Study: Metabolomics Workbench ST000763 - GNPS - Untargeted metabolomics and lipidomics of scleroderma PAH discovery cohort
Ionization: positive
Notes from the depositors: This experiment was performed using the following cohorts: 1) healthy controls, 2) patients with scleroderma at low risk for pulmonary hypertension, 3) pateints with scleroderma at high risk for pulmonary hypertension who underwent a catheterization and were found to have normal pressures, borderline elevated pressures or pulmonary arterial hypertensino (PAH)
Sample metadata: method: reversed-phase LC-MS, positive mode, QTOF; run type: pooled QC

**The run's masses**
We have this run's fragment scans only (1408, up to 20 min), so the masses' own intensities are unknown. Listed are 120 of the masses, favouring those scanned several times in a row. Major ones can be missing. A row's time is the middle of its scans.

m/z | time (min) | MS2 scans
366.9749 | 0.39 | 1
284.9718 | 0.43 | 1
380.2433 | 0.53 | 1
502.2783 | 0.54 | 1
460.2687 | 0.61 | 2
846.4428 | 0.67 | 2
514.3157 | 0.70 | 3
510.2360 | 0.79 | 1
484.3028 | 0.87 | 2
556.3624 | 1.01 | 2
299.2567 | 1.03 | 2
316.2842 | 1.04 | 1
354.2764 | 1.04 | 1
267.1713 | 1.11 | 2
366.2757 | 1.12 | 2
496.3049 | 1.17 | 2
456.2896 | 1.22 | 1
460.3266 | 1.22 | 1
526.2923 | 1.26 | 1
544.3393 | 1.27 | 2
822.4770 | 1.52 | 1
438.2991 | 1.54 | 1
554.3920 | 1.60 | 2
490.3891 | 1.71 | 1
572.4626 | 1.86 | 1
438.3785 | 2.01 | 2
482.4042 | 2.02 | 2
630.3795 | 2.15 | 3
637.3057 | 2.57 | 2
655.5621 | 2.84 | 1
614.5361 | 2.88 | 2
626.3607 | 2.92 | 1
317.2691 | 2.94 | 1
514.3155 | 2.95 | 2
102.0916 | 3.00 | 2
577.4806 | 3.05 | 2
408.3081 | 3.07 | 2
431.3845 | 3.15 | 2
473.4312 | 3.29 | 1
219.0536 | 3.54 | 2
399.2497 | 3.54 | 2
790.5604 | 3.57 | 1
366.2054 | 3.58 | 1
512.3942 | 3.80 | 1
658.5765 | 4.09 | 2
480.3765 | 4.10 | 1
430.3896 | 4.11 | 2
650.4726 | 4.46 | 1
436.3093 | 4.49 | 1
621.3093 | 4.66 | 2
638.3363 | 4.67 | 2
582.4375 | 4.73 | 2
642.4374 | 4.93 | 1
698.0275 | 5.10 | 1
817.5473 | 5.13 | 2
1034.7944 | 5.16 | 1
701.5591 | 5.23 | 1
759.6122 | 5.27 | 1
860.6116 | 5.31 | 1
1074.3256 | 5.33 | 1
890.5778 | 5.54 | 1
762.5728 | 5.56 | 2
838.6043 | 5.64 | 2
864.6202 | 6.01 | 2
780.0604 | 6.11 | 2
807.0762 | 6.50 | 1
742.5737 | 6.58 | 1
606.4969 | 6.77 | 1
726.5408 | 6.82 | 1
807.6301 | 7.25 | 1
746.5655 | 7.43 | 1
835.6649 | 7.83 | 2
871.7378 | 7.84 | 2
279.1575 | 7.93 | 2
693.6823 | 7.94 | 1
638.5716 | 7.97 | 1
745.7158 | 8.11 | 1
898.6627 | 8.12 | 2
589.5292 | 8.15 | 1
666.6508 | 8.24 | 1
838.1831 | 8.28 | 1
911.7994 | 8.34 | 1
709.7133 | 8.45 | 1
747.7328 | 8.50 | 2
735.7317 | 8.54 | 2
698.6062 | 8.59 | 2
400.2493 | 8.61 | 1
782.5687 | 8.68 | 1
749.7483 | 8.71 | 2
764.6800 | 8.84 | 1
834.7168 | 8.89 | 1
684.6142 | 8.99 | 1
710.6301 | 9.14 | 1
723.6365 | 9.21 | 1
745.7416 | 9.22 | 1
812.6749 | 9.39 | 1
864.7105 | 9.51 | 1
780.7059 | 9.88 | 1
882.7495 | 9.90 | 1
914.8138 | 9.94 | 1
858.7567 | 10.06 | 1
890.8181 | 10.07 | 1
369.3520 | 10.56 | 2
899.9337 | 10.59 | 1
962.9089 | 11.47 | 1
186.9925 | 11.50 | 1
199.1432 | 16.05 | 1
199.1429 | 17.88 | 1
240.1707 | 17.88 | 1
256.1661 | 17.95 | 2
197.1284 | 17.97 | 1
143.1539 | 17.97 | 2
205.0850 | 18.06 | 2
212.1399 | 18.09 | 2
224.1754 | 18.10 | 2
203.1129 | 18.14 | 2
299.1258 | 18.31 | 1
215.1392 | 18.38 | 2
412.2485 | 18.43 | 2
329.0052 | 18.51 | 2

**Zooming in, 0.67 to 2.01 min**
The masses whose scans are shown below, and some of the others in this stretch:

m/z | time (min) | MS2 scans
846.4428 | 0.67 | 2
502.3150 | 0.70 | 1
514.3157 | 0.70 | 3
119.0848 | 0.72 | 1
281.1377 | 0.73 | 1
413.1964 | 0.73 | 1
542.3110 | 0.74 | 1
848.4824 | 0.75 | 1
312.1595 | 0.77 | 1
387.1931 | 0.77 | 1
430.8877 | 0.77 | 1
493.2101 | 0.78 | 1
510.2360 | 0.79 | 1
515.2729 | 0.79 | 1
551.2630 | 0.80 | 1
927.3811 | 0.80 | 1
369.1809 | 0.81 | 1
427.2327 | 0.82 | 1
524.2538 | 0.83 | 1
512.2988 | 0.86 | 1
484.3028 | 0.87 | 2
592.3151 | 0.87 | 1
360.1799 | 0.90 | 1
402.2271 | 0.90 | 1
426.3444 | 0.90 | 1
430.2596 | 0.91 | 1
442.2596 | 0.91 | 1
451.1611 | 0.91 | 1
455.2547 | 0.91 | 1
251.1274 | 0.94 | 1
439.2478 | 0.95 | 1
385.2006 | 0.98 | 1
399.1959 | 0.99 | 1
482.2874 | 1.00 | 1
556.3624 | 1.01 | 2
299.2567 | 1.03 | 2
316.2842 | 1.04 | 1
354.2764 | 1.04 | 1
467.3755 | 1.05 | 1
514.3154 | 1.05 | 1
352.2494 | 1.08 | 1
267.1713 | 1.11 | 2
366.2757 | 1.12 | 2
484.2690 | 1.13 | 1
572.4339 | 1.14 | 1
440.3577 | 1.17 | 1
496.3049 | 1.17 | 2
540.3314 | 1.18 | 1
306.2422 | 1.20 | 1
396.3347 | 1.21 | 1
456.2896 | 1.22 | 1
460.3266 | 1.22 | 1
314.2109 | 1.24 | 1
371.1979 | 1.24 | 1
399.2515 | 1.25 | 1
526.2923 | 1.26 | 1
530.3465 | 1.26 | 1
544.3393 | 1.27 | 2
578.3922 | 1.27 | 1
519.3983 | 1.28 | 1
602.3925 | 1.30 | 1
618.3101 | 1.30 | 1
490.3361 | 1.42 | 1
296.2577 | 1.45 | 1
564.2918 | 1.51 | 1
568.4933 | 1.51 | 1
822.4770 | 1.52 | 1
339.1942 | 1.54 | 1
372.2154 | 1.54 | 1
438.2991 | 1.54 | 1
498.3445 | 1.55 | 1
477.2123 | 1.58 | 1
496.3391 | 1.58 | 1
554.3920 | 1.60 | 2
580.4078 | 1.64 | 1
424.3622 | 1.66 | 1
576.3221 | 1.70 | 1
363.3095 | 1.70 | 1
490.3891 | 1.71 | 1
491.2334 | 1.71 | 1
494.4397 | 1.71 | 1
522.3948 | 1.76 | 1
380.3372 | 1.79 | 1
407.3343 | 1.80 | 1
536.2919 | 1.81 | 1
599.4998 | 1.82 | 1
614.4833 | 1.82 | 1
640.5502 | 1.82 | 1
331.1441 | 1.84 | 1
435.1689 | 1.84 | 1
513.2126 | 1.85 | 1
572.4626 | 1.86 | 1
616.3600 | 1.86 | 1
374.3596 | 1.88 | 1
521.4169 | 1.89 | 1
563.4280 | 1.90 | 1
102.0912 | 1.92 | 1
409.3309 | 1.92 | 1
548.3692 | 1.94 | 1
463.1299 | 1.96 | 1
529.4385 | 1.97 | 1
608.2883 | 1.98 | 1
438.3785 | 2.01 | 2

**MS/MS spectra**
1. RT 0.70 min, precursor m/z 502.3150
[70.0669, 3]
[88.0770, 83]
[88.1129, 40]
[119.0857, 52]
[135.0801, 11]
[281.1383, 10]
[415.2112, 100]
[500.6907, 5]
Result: Fragments with one fitting formula: 119.0857 C9H11+, 88.1129 C5H14N+. No formula scored well. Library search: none.

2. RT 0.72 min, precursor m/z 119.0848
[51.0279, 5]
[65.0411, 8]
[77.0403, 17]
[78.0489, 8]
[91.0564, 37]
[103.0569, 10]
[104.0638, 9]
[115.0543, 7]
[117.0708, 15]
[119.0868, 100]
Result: Fragments with one fitting formula: 117.0708 C9H9+. No formula scored well. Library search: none.

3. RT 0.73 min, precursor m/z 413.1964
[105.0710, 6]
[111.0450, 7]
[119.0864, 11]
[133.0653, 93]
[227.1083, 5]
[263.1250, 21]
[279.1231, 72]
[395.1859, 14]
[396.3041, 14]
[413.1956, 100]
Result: Likely formula C24H28O6 ([M+H]+, ion C24H29O6+).
Assigned peaks: 111.0450: C6H7O2+; 119.0864: C9H11+; 133.0653: C9H9O+; 279.1231: C15H19O5+; 395.1859: C24H27O5+ loss of H2O; 413.1956: precursor

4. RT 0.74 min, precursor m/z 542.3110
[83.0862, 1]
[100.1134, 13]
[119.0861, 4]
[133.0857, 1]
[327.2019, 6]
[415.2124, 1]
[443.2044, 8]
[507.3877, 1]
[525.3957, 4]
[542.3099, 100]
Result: Fragments with one fitting formula: 119.0861 C9H11+, 83.0862 C6H11+. No formula scored well. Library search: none.

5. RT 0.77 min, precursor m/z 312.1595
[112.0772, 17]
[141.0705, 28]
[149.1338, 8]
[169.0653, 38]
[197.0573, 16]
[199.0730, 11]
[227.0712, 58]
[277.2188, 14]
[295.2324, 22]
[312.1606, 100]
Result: Composition C19H22NO3+; not identified further. This scan alone may not settle the call.
Assigned peaks: 141.0705: C11H9+; 169.0653: C12H9O+; 227.0712: C14H11O3+ loss of C5H11N; 312.1606: precursor

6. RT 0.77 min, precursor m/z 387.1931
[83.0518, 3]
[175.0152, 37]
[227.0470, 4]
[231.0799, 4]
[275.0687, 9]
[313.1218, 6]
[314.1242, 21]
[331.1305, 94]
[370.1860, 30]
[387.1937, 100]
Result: Ion formula probably C21H27N2O5+. This scan alone may not settle the call.
Assigned peaks: 314.1242: C17H18N2O4+•; 331.1305: C17H19N2O5+ loss of C4H8; 370.1860: C21H26N2O4+•; 387.1937: precursor

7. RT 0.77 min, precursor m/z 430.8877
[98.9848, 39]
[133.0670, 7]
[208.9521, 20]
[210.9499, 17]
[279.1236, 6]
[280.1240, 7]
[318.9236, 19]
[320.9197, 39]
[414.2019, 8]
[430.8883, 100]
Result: Likely inorganic or metal-containing ion.

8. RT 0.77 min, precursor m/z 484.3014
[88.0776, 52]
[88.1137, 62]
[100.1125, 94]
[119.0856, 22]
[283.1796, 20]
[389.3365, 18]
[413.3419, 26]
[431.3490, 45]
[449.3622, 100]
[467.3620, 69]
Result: Fragments with one fitting formula: 119.0856 C9H11+, 100.1125 C6H14N+. No formula scored well. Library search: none.

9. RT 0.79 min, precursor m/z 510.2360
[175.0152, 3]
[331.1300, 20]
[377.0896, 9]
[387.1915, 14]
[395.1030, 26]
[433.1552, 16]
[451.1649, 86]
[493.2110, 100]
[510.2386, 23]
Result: Likely formula C22H38O8P2 ([M+NH4]+, ion C22H42NO8P2+). This scan alone may not settle the call.
Assigned peaks: 395.1030: C15H25O8P2+; 433.1552: C19H31O7P2+; 451.1649: C19H33O8P2+ loss of C3H9N; 493.2110: C22H39O8P2+ loss of NH3; 510.2386: precursor

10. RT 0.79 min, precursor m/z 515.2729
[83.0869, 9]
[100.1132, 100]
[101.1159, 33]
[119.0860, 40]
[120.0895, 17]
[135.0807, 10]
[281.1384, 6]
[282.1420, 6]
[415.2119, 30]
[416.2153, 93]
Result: Fragments with one fitting formula: 119.0860 C9H11+, 100.1132 C6H14N+. No formula scored well. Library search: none.

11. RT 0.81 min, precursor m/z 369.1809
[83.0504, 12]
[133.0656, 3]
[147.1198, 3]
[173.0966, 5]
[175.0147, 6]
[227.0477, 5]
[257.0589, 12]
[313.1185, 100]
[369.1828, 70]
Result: Ion formula probably C21H25N2O4+. This scan alone may not settle the call.
Assigned peaks: 173.0966: C12H13O+; 313.1185: C17H17N2O4+ loss of C4H8; 369.1828: precursor

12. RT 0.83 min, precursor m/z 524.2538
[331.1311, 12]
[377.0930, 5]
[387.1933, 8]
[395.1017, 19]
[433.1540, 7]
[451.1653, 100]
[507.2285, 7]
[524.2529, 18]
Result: No formula scored well. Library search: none.

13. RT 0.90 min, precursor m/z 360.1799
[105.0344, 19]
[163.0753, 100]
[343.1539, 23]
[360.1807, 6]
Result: Tentatively Di(propylene glycol) dibenzoate, CC(COCC(C)OC(=O)c1ccccc1)OC(=O)c1ccccc1 or a related isomer (C20H22O5, [M+NH4]+).
Assigned peaks: 105.0344: C7H5O+; 163.0753: C10H11O2+; 343.1539: C20H23O5+ loss of NH3; 360.1807: precursor
Possible structures for C20H22O5 [M+NH4]+ (probability): Di(propylene glycol) dibenzoate, CC(COCC(C)OC(=O)c1ccccc1)OC(=O)c1ccccc1 (0.40); 3-(3-benzoyloxypropoxy)propyl benzoate, O=C(OCCCOCCCOC(=O)c1ccccc1)c1ccccc1 (0.08); 2-(2-benzoyloxypropoxy)propyl benzoate, CC(COC(=O)c1ccccc1)OCC(C)OC(=O)c1ccccc1 (0.04); 2-(1-benzoyloxypropan-2-yloxy)propyl benzoate, CC(COC(=O)c1ccccc1)OC(C)COC(=O)c1ccccc1 (0.03); not listed (0.45)

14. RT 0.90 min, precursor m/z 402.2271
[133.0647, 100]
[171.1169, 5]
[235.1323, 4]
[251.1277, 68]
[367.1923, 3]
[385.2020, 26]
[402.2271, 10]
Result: Ion formula probably C23H32NO5+.
Assigned peaks: 133.0647: C9H9O+; 171.1169: C13H15+; 251.1277: C14H19O4+; 385.2020: C23H29O5+ loss of NH3; 402.2271: precursor

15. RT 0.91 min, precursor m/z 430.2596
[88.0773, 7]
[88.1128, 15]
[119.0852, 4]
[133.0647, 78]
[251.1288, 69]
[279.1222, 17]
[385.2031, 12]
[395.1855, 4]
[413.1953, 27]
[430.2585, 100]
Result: Precursor loses C2H7N to 385.2031. Fragments with one fitting formula: 119.0852 C9H11+, 88.1128 C5H14N+. No formula scored well. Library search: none.

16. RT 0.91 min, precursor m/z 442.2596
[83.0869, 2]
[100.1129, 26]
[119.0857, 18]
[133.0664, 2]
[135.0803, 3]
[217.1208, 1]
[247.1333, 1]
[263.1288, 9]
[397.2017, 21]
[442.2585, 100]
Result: Precursor loses C2H7N to 397.2017. Fragments with one fitting formula: 119.0857 C9H11+, 100.1129 C6H14N+. No formula scored well. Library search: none.

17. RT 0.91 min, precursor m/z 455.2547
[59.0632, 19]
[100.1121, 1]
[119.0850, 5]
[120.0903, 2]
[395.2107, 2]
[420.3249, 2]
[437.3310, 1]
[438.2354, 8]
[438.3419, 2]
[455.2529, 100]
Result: Ion formula probably C26H35N2O5+. Another ion of the same compound would help confirm this.

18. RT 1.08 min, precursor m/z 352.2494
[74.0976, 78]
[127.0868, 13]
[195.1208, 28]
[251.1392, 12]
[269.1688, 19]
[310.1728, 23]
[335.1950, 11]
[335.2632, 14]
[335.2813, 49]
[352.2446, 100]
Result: Fragments with one fitting formula: 74.0976 C4H12N+. No formula scored well. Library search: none.

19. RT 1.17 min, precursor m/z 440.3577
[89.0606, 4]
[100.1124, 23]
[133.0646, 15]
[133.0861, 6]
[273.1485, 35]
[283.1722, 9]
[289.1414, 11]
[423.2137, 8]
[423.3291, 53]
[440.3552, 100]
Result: Composition C22H50NO7+; not identified further. Likely class: Organooxygen compounds.
Assigned peaks: 89.0606: C4H9O2+; 133.0646: C9H9O+; 133.0861: C6H13O3+; 423.3291: C22H47O7+ loss of NH3; 440.3552: precursor

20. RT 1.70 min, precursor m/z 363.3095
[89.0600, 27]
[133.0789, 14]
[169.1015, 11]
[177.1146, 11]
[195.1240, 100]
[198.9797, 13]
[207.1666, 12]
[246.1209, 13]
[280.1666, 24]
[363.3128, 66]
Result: Composition C20H43O5+; not identified further.

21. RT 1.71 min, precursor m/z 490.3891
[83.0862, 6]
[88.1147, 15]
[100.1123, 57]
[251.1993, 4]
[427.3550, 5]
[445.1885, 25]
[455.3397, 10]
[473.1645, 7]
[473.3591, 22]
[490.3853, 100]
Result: Likely formula C30H51NO4 ([M+H]+, ion C30H52NO4+). This scan alone may not settle the call.
Assigned peaks: 83.0862: C6H11+; 100.1123: C6H14N+; 251.1993: C16H27O2+; 427.3550: C29H47O2+ loss of CH5NO2; 473.3591: C30H49O4+ loss of NH3; 490.3853: precursor

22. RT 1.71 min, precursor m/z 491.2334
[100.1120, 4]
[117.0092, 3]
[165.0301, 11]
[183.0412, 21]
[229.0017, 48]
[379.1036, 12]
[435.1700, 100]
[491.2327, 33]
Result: Ion formula probably C23H41O7P2+.
Assigned peaks: 165.0301: C5H10O4P+; 229.0017: C5H11O6P2+; 435.1700: C19H33O7P2+ loss of C4H8; 491.2327: precursor

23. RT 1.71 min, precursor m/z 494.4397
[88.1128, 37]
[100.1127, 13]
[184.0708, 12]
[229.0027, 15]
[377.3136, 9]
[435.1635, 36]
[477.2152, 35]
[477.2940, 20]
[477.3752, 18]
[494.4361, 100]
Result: Fragments with one fitting formula: 100.1127 C6H14N+, 88.1128 C5H14N+. No formula scored well. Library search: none.

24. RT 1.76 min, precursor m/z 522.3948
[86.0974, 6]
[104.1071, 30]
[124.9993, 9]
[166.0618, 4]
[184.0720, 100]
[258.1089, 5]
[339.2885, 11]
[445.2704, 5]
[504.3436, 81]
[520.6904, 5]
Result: A weak lead: LPC O-19:1, C27H56NO6P, [M+H]+.
Assigned peaks: 86.0974: C5H12N+; 104.1071: C5H14NO+; 124.9993: C2H6O4P+; 184.0720: C5H15NO4P+; 258.1089: C8H21NO6P+; 339.2885: C21H39O3+

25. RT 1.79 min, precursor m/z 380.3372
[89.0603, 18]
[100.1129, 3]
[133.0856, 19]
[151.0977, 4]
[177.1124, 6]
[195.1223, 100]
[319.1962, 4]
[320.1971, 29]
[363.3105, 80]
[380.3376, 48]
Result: Likely 3,6,9,12-Tetraoxatetracosan-1-ol, CCCCCCCCCCCCOCCOCCOCCOCCO or a close isomer (C20H42O5, [M+NH4]+).
Assigned peaks: 195.1223: C8H19O5+; 363.3105: C20H43O5+ loss of NH3; 380.3376: precursor

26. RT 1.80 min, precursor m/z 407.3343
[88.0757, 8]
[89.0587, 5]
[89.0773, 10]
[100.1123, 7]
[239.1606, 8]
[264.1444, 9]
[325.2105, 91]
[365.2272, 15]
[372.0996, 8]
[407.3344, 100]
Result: Fragments with one fitting formula: 100.1123 C6H14N+, 89.0587 C4H9O2+, 88.0757 C4H10NO+. No formula scored well. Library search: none.

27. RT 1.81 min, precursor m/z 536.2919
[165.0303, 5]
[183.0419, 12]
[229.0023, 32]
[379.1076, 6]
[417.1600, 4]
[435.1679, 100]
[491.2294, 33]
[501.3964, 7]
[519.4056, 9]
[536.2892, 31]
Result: Ranked ion formulas (unconfirmed): C25H48NO7P2+, score 0.46. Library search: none.

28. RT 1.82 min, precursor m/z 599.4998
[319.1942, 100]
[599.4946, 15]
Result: Ion formula probably C34H67N2O6+. Another ion of the same compound would help confirm this.

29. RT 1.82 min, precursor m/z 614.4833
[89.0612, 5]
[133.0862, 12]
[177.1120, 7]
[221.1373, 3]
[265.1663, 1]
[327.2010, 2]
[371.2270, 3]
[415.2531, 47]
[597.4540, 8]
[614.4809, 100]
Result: Likely formula C31H64O10 ([M+NH4]+, ion C31H68NO10+).
Assigned peaks: 133.0862: C6H13O3+; 177.1120: C8H17O4+; 221.1373: C10H21O5+; 327.2010: C14H31O8+; 371.2270: C16H35O9+; 415.2531: C18H39O10+; 597.4540: C31H65O10+ loss of NH3; 614.4809: precursor
Possible structures for C31H64O10 [M+NH4]+ (probability): CCCCCCCCCCCCCOCCOCCOCCOCCOCCOCCOCCOCCOCCO (0.05); CCCCCCCC(CCCCC)OCCOCCOCCOCCOCCOCCOCCOCCOCCO (0.05); CCCCCCCCCCCC(C)OCCOCCOCCOCCOCCOCCOCCOCCOCCO (in silico) (0.03); not listed (0.87)

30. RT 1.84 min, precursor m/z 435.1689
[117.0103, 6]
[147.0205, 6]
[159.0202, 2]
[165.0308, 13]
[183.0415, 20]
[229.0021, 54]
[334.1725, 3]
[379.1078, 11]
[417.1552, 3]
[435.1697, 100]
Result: Likely formula C19H32O7P2 ([M+H]+, ion C19H33O7P2+).
Assigned peaks: 147.0205: C5H8O3P+; 159.0202: C6H8O3P+; 165.0308: C5H10O4P+; 229.0021: C5H11O6P2+; 379.1078: C15H25O7P2+ loss of C4H8; 435.1697: precursor
Possible structures for C19H32O7P2 [M+H]+ (probability): CC(C)(C)c1ccc(OP2OCC(CO)(COP(O)O)CO2)c(C(C)(C)C)c1 (in silico) (0.18); not listed (0.82)

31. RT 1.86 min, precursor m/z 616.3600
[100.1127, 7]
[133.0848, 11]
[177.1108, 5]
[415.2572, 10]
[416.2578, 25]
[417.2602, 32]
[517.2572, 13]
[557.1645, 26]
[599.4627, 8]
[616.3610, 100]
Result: Composition C29H56NNaO9P+; not identified further. Another ion of the same compound would help confirm this.
Assigned peaks: 100.1127: C6H14N+; 133.0848: C6H13O3+; 177.1108: C8H17O4+; 415.2572: C20H41NaO5P+; 416.2578: C21H39NO5P+; 616.3610: precursor

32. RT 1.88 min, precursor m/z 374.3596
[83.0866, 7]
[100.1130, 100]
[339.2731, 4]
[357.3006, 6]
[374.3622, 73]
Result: Fragments with one fitting formula: 100.1130 C6H14N+, 83.0866 C6H11+. No formula scored well. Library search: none.

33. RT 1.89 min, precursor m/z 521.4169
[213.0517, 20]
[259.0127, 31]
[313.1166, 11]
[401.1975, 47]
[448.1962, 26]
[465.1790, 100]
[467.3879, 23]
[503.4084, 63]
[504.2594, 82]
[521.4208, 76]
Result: Ion formula probably C32H57O5+. Much of the strong signal is not assigned to this ion.

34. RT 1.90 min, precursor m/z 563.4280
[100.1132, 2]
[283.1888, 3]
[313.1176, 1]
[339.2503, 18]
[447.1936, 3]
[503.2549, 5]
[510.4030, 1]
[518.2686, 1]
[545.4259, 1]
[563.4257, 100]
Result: Ion formula probably C32H60NaO6+. Another ion of the same compound would help confirm this.

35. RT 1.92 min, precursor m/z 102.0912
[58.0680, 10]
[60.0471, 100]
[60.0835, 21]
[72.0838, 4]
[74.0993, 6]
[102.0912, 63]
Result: Ion formula probably C5H12NO+.

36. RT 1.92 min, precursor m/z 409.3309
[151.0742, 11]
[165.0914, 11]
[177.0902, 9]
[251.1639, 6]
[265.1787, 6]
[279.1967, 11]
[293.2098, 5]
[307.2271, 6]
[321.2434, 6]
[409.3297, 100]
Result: Ion formula probably C25H45O4+. This scan alone may not settle the call.
Assigned peaks: 151.0742: C9H11O2+; 165.0914: C10H13O2+; 177.0902: C11H13O2+; 251.1639: C15H23O3+; 265.1787: C16H25O3+; 279.1967: C17H27O3+; 293.2098: C18H29O3+; 307.2271: C19H31O3+; 321.2434: C20H33O3+ loss of C5H12O; 409.3297: precursor

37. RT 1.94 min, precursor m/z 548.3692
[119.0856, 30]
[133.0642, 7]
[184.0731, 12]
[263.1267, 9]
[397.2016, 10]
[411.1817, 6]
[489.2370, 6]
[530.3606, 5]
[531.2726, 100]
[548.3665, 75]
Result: Composition C28H55NO7P+; not identified further.

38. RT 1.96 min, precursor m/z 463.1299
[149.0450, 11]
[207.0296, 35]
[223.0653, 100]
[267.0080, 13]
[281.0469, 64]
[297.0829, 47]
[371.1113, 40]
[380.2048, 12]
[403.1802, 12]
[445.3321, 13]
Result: Likely siloxane background ion.

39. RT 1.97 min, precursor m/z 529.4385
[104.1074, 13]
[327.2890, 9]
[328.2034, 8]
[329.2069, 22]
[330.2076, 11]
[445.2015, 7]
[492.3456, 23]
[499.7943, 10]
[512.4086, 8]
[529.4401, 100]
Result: Fragments with one fitting formula: 104.1074 C5H14NO+. No formula scored well. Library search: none.

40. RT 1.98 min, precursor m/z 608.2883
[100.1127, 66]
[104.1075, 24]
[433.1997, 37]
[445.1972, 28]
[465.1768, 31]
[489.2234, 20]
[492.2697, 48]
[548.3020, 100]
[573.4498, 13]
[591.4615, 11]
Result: Fragments with one fitting formula: 104.1075 C5H14NO+, 100.1127 C6H14N+. No formula scored well. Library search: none.

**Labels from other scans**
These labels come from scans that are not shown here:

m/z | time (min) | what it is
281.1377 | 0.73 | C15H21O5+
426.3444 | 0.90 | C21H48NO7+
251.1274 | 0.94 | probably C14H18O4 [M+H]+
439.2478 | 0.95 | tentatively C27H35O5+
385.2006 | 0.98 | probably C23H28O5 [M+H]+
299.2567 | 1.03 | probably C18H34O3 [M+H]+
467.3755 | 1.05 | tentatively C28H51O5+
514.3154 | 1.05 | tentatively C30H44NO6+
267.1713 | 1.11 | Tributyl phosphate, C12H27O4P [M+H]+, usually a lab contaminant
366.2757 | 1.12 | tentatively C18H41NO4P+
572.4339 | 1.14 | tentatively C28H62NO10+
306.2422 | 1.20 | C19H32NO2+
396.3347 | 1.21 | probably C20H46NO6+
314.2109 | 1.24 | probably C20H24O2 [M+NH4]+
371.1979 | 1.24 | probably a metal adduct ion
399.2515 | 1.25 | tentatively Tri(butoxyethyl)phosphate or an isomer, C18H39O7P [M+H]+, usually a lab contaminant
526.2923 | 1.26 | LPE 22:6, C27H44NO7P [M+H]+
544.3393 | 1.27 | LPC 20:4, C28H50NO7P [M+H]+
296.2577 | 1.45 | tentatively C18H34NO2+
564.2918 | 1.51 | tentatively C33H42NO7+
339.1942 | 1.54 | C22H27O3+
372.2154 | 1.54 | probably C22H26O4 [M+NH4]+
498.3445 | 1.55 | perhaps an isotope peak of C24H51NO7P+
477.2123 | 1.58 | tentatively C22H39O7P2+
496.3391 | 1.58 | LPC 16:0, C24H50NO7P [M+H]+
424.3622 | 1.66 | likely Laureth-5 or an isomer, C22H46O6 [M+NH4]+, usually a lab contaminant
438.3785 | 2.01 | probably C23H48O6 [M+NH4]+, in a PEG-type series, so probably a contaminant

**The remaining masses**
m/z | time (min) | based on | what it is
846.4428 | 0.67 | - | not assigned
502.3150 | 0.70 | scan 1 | not assigned
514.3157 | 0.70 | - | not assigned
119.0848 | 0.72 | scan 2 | not assigned
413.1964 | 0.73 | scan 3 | probably C24H28O6 [M+H]+
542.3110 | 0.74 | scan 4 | not assigned
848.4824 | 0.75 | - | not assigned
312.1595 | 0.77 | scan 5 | probably C19H22NO3+
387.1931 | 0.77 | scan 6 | tentatively C21H27N2O5+
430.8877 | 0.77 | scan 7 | probably an inorganic or metal-containing ion
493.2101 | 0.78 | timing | probably [M+H]+ of the molecule that gives 510.2360 (C22H38O8P2)
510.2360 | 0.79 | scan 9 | probably C22H38O8P2 [M+NH4]+
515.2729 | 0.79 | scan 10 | not assigned
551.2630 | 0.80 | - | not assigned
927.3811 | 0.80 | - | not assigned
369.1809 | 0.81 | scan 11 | tentatively C21H25N2O4+
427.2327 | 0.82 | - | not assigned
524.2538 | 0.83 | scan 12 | not assigned
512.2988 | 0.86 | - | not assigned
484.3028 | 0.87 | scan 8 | not assigned
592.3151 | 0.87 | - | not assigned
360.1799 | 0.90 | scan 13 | tentatively Di(propylene glycol) dibenzoate or an isomer, C20H22O5 [M+NH4]+, usually a lab contaminant
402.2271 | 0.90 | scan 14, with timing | probably [M+NH4]+ of the molecule that gives 385.2006 (C23H28O5)
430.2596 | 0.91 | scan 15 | not assigned
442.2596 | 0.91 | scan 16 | not assigned
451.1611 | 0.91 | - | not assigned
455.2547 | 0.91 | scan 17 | tentatively C26H35N2O5+
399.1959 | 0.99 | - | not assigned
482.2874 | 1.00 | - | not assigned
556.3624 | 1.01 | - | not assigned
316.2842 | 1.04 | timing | probably [M+NH4]+ of the molecule that gives 299.2567 (C18H34O3)
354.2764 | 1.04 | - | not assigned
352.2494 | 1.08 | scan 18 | not assigned
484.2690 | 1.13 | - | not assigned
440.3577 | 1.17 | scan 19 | C22H50NO7+
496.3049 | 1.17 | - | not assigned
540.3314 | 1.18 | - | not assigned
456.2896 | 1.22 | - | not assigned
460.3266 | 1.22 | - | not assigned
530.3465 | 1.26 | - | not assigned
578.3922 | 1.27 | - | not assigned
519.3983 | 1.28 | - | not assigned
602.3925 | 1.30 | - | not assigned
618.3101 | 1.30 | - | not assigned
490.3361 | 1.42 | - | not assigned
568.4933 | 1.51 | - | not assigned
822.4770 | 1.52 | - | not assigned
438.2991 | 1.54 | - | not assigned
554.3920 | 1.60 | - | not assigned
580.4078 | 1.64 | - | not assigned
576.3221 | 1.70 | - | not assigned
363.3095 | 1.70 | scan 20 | probably C20H43O5+
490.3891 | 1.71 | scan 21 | probably C30H51NO4 [M+H]+
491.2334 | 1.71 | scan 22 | tentatively C23H41O7P2+
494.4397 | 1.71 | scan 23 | not assigned
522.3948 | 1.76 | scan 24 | tentatively LPC O-19:1, C27H56NO6P [M+H]+
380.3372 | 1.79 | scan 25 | likely 3,6,9,12-Tetraoxatetracosan-1-ol or an isomer, C20H42O5 [M+NH4]+, usually a lab contaminant
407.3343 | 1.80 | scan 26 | not assigned
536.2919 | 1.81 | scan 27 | not assigned
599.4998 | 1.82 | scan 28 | tentatively C34H67N2O6+
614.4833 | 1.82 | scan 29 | probably C31H64O10 [M+NH4]+, in a PEG-type series, so probably a contaminant
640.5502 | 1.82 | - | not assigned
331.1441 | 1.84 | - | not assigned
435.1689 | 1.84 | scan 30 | probably C19H32O7P2 [M+H]+
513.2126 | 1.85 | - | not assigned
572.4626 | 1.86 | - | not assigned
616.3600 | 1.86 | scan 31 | probably C29H56NNaO9P+
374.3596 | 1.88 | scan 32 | not assigned
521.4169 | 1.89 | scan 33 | tentatively C32H57O5+ (the spectrum may be mixed)
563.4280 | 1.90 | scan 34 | tentatively C32H60NaO6+
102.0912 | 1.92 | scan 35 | tentatively C5H12NO+
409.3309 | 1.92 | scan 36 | tentatively C25H45O4+
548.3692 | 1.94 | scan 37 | probably C28H55NO7P+
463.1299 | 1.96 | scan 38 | probably a siloxane background ion
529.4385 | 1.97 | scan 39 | not assigned
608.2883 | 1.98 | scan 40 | not assigned

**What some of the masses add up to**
- At 0.79 min, 2 masses probably come from one molecule, C22H38O8P2: 510.2360 [M+NH4]+ and 493.2101 [M+H]+.
- At 0.98 min, 2 masses probably come from one molecule, C23H28O5: 385.2006 [M+H]+ and 402.2271 [M+NH4]+.
- At 1.03 min, 2 masses probably come from one molecule, C18H34O3: 299.2567 [M+H]+ and 316.2842 [M+NH4]+.